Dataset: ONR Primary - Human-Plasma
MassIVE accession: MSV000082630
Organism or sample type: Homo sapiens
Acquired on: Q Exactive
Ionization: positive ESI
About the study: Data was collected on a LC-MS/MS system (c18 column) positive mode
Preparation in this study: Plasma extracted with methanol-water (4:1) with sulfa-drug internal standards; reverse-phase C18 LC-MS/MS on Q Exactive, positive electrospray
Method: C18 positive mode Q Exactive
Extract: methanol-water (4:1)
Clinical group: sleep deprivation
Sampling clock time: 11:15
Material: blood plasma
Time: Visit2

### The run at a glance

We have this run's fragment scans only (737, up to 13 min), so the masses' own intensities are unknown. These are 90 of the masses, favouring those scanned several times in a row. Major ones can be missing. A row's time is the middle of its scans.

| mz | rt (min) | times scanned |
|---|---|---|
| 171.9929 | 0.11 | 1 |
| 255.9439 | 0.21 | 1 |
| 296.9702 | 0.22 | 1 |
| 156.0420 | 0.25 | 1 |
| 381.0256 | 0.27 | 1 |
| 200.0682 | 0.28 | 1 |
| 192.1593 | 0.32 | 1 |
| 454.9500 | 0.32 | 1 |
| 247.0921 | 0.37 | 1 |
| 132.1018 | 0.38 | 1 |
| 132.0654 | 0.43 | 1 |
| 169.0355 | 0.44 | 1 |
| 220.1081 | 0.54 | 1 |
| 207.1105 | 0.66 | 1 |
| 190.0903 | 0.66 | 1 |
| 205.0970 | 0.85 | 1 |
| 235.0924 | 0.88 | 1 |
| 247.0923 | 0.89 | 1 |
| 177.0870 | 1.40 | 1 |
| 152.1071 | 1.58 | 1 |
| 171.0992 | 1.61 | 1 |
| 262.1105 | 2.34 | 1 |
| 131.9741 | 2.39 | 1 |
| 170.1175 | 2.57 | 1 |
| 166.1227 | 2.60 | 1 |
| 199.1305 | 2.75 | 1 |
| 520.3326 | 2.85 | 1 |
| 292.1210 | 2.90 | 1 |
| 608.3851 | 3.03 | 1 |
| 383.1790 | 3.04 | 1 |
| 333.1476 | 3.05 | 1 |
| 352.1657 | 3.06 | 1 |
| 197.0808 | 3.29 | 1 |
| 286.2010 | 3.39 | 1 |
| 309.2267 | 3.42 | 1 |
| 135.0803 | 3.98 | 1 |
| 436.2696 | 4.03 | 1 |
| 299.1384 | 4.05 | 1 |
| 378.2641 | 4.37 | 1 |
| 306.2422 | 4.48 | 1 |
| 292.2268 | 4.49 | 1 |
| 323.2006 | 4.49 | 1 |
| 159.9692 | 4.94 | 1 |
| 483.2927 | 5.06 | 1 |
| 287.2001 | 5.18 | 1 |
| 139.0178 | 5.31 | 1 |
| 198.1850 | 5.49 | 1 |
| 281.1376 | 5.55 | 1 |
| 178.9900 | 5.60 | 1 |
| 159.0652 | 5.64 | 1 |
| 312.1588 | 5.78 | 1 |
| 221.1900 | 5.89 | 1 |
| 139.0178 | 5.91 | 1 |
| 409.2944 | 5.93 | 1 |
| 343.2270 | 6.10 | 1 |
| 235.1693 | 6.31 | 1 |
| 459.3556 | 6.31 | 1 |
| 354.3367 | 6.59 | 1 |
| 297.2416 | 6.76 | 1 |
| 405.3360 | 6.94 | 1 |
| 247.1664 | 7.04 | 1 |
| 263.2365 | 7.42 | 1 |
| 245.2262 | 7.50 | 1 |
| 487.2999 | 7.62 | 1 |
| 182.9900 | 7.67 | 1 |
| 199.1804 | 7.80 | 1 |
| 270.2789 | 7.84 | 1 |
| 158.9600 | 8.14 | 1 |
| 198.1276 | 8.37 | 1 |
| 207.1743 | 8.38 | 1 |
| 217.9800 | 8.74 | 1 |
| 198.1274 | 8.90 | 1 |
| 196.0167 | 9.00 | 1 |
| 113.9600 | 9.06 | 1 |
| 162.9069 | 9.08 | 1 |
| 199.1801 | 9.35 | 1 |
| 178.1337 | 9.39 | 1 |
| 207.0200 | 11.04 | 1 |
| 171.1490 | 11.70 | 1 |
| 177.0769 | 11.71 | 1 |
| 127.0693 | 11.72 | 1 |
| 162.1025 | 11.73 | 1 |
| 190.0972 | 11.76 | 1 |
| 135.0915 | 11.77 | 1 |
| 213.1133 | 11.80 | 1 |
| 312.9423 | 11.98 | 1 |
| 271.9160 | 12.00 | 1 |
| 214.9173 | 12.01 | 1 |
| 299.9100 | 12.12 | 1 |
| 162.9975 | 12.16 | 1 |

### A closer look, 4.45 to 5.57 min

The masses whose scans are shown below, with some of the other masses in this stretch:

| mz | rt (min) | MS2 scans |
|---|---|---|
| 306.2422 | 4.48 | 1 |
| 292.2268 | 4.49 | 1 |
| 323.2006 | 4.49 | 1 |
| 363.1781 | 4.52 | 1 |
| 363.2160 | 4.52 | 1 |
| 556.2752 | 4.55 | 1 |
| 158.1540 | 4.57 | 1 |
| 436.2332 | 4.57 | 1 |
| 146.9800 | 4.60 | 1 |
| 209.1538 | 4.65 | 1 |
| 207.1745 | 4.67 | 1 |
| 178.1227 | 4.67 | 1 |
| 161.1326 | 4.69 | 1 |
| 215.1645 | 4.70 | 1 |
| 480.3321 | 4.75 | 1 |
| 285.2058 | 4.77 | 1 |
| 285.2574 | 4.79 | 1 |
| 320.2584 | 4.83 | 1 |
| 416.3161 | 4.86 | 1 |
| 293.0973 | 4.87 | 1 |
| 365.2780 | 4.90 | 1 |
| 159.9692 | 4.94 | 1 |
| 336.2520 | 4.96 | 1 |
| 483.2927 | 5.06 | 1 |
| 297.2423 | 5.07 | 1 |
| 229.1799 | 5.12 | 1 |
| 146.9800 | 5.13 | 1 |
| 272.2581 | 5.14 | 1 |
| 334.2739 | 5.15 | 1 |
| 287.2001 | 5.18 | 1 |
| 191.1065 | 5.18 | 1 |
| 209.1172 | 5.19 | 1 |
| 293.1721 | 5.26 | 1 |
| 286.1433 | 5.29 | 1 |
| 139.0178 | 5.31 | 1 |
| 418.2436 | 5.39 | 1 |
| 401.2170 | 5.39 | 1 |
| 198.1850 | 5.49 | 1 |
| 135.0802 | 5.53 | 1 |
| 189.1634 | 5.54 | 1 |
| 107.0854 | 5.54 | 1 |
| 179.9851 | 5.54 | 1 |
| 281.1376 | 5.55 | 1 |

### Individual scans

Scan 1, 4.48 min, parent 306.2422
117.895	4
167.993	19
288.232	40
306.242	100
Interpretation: Composition C19H32NO2+; not identified further. Confidence 0.98.
Peak assignments: 288.232 C19H30NO+ loss of H2O; 306.242 precursor

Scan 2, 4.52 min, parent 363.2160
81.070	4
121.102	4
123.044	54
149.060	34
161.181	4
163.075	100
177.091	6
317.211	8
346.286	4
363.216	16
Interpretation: Composition C21H31O5+; not identified further. Confidence 1.00.
Peak assignments: 121.102 C9H13+; 123.044 C7H7O2+; 149.060 C9H9O2+; 163.075 C10H11O2+; 177.091 C11H13O2+; 317.211 C20H29O3+ loss of CH2O2; 363.216 precursor

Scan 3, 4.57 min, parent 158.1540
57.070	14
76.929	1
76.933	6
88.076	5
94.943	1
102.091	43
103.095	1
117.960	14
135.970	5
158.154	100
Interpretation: Ion C9H20NO+, likely [M+H]+ of C9H19NO; structure open. Confidence 0.98.
Peak assignments: 57.070 C4H9+; 88.076 C4H10NO+ loss of C5H10; 102.091 C5H12NO+ loss of C4H8; 158.154 precursor

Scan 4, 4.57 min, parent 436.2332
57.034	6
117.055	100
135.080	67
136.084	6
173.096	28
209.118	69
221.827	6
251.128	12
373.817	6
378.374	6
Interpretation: Ion C23H34NO7+, likely [M+NH4]+ of C23H30O7; structure open. Confidence 0.99.
Peak assignments: 57.034 C3H5O+; 117.055 C5H9O3+; 135.080 C9H11O+; 173.096 C12H13O+; 209.118 C12H17O3+; 251.128 C14H19O4+
Structure candidates for C23H30O7 [M+NH4]+, most likely first: CC(=O)OCC(O)COc1ccc(C(C)(C)c2ccc(OCC(O)CO)cc2)cc1 (in silico), p=0.20; CC(=O)OC(CO)COc1ccc(C(C)(C)c2ccc(OCC(O)CO)cc2)cc1 (in silico), p=0.04; not listed, p=0.76

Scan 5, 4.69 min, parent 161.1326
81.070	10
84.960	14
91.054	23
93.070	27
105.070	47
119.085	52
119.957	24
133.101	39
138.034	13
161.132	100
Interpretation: Composition C12H17+; not identified further. Confidence 1.00.
Peak assignments: 81.070 C6H9+ loss of C6H8; 91.054 C7H7+ loss of C5H10; 93.070 C7H9+ loss of C5H8; 105.070 C8H9+ loss of C4H8; 119.085 C9H11+ loss of C3H6; 133.101 C10H13+ loss of C2H4; 161.132 precursor
Structure candidates for C12H18O [M+H-H2O]+, most likely first: CC1(C)C2CC=C(C3(O)CC3)C1C2, p=0.10; 2-ethenyl-6-ethylidenebicyclo[2.2.2]octan-2-ol, C=CC1(O)CC2CCC1C(=CC)C2, p=0.08; not listed, p=0.82

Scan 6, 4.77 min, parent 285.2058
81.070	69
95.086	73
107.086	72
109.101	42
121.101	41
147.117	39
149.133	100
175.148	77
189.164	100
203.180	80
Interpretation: Composition C16H29O4+; not identified further. Confidence 0.99.
Peak assignments: 81.070 C6H9+; 95.086 C7H11+; 107.086 C8H11+; 109.101 C8H13+; 121.101 C9H13+; 147.117 C11H15+; 149.133 C11H17+; 175.148 C13H19+; 189.164 C14H21+; 203.180 C15H23+

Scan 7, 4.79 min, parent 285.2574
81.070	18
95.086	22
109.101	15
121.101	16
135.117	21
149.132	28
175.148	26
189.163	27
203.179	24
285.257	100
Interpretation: Composition C21H33+; not identified further. Confidence 1.00.
Peak assignments: 81.070 C6H9+; 95.086 C7H11+; 109.101 C8H13+; 121.101 C9H13+; 135.117 C10H15+; 149.132 C11H17+; 175.148 C13H19+; 189.163 C14H21+ loss of C7H12; 203.179 C15H23+ loss of C6H10; 285.257 precursor
Structure candidates, most likely first: pregnanediol, CC(O)C1CCC2C3CCC4CC(O)CCC4(C)C3CCC12C as [M+H-2H2O]+, p=0.46; 5alpha-pregnene-3beta-ol, C=CC1CCC2C3CCC4CC(O)CCC4(C)C3CCC12C as [M+H-H2O]+, p=0.04; not listed, p=0.50

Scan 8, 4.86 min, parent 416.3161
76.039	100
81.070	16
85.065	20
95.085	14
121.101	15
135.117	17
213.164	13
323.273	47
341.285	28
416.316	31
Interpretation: Neutral formula C26H43NO4 ([M+H-H2O]+); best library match Glycolithocholic acid, SMILES CC(CCC(=O)NCC(=O)O)C1CCC2C3CCC4CC(O)CCC4(C)C3CCC12C. A positional isomer or stereoisomer could give the same spectrum.
Peak assignments: 76.039 C2H6NO2+; 81.070 C6H9+; 85.065 C5H9O+; 95.085 C7H11+; 121.101 C9H13+; 135.117 C10H15+; 213.164 C16H21+; 323.273 C24H35+ loss of C2H7NO3; 341.285 C24H37O+ loss of C2H5NO2; 416.316 precursor

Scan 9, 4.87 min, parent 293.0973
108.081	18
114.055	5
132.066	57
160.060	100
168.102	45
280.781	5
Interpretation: EDTA, O=C(O)CN(CCN(CC(=O)O)CC(=O)O)CC(=O)O; C10H16N2O8, [M+H]+. No standard was run. Confidence 0.91.
Peak assignments: 108.081 C7H10N+; 114.055 C5H8NO2+; 132.066 C5H10NO3+; 160.060 C6H10NO4+; 168.102 C9H14NO2+
Structure candidates for C10H16N2O8 [M+H]+, most likely first: EDTA, O=C(O)CN(CCN(CC(=O)O)CC(=O)O)CC(=O)O, p=0.91; not listed, p=0.09

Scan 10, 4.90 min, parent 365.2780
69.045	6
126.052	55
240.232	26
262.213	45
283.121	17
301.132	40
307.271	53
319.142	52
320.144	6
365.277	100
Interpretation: Lauramidopropyl betaine, CCCCCCCCCCCC(=O)NCCC[N+](C)(C)CC(=O)[O-] or a close isomer (C19H38N2O3, [M+Na]+). Confidence 0.98.
Peak assignments: 69.045 C3H5N2+; 126.052 C4H9NNaO2+; 240.232 C15H30NO+; 262.213 C15H29NNaO+; 307.271 C17H36N2NaO+ loss of C2H2O2; 365.277 precursor

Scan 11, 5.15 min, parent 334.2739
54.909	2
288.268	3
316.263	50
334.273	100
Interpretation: Composition C21H36NO2+; not identified further. Confidence 0.99.
Peak assignments: 288.268 C20H34N+ loss of CH2O2; 316.263 C21H34NO+ loss of H2O; 334.273 precursor
Structure candidates for C21H35NO2 [M+H]+, most likely first: Preubetain H, CC(O)CCCCCCCC1CC(O)C(Cc2ccccc2)N1C, p=0.07; CC(O)C1CCC2C3CCC4N(C)C(=O)CCC4(C)C3CCC12C, p=0.04; Preubetain I, CCC(O)CCCCCCC1CC(O)C(Cc2ccccc2)N1C, p=0.04; not listed, p=0.85

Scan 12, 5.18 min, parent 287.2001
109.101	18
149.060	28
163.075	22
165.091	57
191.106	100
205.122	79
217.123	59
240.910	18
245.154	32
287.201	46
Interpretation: Composition C19H27O2+; not identified further. Confidence 0.99.
Peak assignments: 109.101 C8H13+; 149.060 C9H9O2+; 163.075 C10H11O2+; 165.091 C10H13O2+; 191.106 C12H15O2+ loss of C7H12; 205.122 C13H17O2+ loss of C6H10; 217.123 C14H17O2+ loss of C5H10; 245.154 C16H21O2+ loss of C3H6; 287.201 precursor

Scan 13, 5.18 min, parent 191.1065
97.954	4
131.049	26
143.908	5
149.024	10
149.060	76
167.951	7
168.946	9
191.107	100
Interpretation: Composition C12H15O2+; not identified further. Confidence 1.00.
Peak assignments: 131.049 C9H7O+ loss of C3H8O; 149.060 C9H9O2+ loss of C3H6; 191.107 precursor
Structure candidates for C12H14O2 [M+H]+, most likely first: Propyl cinnamate, CCCOC(=O)C=Cc1ccccc1, p=0.45; Isopropyl cinnamate, CC(C)OC(=O)C=Cc1ccccc1, p=0.20; not listed, p=0.35

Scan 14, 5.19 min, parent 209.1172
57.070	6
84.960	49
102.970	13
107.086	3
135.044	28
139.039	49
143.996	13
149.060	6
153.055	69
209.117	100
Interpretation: Composition C12H17O3+; not identified further. Confidence 1.00.
Peak assignments: 57.070 C4H9+; 107.086 C8H11+; 135.044 C8H7O2+ loss of C4H10O; 139.039 C7H7O3+ loss of C5H10; 149.060 C9H9O2+ loss of C3H8O; 153.055 C8H9O3+ loss of C4H8; 209.117 precursor
Structure candidates for C12H16O3 [M+H]+, most likely first: 1-(2,4-dihydroxyphenyl)-3-methylpentan-1-one, CCC(C)CC(=O)c1ccc(O)cc1O, p=0.11; 1-(2,4-dihydroxyphenyl)-3,3-dimethylbutan-1-one, CC(C)(C)CC(=O)c1ccc(O)cc1O, p=0.03; not listed, p=0.86

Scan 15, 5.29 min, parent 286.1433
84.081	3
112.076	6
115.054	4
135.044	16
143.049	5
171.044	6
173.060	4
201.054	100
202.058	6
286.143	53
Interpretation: Putatively Piperine (C17H19NO3, [M+H]+): O1COc2cc(C=CC=CC(=O)N3CCCCC3)ccc21 A positional isomer or stereoisomer could give the same spectrum.
Peak assignments: 84.081 C5H10N+ tetrahydropyridinium (piperidine type); 112.076 C6H10NO+; 115.054 C9H7+; 135.044 C8H7O2+; 143.049 C10H7O+; 171.044 C11H7O2+; 173.060 C11H9O2+; 201.054 C12H9O3+ loss of C5H11N; 286.143 precursor

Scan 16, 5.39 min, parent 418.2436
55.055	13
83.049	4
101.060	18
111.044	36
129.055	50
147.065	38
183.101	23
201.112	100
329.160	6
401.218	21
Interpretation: Composition C20H36NO8+; not identified further. Confidence 1.00.
Peak assignments: 55.055 C4H7+; 83.049 C5H7O+; 101.060 C5H9O2+; 111.044 C6H7O2+; 129.055 C6H9O3+; 147.065 C6H11O4+; 183.101 C10H15O3+; 201.112 C10H17O4+; 329.160 C16H25O7+ loss of C4H11NO; 401.218 C20H33O8+ loss of NH3

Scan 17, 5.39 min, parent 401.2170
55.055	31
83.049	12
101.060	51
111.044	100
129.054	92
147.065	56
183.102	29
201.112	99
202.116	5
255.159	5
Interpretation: Composition C20H33O8+; not identified further. Confidence 1.00.
Peak assignments: 55.055 C4H7+; 83.049 C5H7O+; 101.060 C5H9O2+; 111.044 C6H7O2+; 129.054 C6H9O3+; 147.065 C6H11O4+; 183.102 C10H15O3+; 201.112 C10H17O4+; 255.159 C14H23O4+

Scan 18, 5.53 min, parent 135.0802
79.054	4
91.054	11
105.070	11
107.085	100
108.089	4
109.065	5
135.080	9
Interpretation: Composition C9H11O+; not identified further. Confidence 1.00.
Peak assignments: 79.054 C6H7+ loss of C3H4O; 91.054 C7H7+ loss of C2H4O; 105.070 C8H9+ loss of CH2O; 107.085 C8H11+ loss of CO; 109.065 C7H9O+ loss of C2H2; 135.080 precursor

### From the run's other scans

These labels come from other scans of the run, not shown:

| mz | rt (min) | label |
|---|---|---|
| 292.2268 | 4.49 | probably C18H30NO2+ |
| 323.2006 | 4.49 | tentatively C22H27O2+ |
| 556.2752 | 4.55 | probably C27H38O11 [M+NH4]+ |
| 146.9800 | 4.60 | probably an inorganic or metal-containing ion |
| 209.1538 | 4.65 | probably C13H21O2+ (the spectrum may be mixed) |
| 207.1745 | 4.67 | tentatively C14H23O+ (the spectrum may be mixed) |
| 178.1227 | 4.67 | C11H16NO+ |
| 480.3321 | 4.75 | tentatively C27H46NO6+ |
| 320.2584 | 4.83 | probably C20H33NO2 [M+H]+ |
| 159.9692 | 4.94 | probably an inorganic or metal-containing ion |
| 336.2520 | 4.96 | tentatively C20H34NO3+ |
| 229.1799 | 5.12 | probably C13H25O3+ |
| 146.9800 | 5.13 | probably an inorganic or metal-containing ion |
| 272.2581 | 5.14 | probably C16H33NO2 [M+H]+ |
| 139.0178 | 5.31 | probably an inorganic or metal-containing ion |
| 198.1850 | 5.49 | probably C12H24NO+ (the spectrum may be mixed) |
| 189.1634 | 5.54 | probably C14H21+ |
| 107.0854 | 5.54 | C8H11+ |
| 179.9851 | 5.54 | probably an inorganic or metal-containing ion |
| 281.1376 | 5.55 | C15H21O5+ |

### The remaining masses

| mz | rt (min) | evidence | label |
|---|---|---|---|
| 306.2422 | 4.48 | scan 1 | C19H32NO2+ |
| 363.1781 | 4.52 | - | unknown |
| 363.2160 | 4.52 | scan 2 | C21H31O5+ |
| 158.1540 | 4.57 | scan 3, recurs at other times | probably C9H19NO [M+H]+ (perhaps background, or a peak's tail) |
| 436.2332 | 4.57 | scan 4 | probably C23H30O7 [M+NH4]+ |
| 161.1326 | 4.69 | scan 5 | C12H17+ |
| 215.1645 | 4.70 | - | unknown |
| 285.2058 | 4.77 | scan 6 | C16H29O4+ |
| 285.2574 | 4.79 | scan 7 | C21H33+ |
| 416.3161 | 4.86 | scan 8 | putatively Glycolithocholic acid, C26H43NO4 [M+H-H2O]+ |
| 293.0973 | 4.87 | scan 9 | EDTA, C10H16N2O8 [M+H]+, usually a lab contaminant |
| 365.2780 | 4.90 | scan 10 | Lauramidopropyl betaine or an isomer, C19H38N2O3 [M+Na]+, usually a lab contaminant |
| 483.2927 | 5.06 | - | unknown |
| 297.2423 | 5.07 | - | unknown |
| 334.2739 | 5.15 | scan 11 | C21H36NO2+ |
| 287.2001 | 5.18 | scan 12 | C19H27O2+ |
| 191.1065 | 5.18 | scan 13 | C12H15O2+ |
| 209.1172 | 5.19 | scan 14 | C12H17O3+ |
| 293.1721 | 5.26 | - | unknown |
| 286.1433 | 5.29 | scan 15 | putatively Piperine, C17H19NO3 [M+H]+ |
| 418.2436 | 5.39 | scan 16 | C20H36NO8+ |
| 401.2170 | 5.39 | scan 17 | C20H33O8+ |
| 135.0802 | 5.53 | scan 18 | C9H11O+ |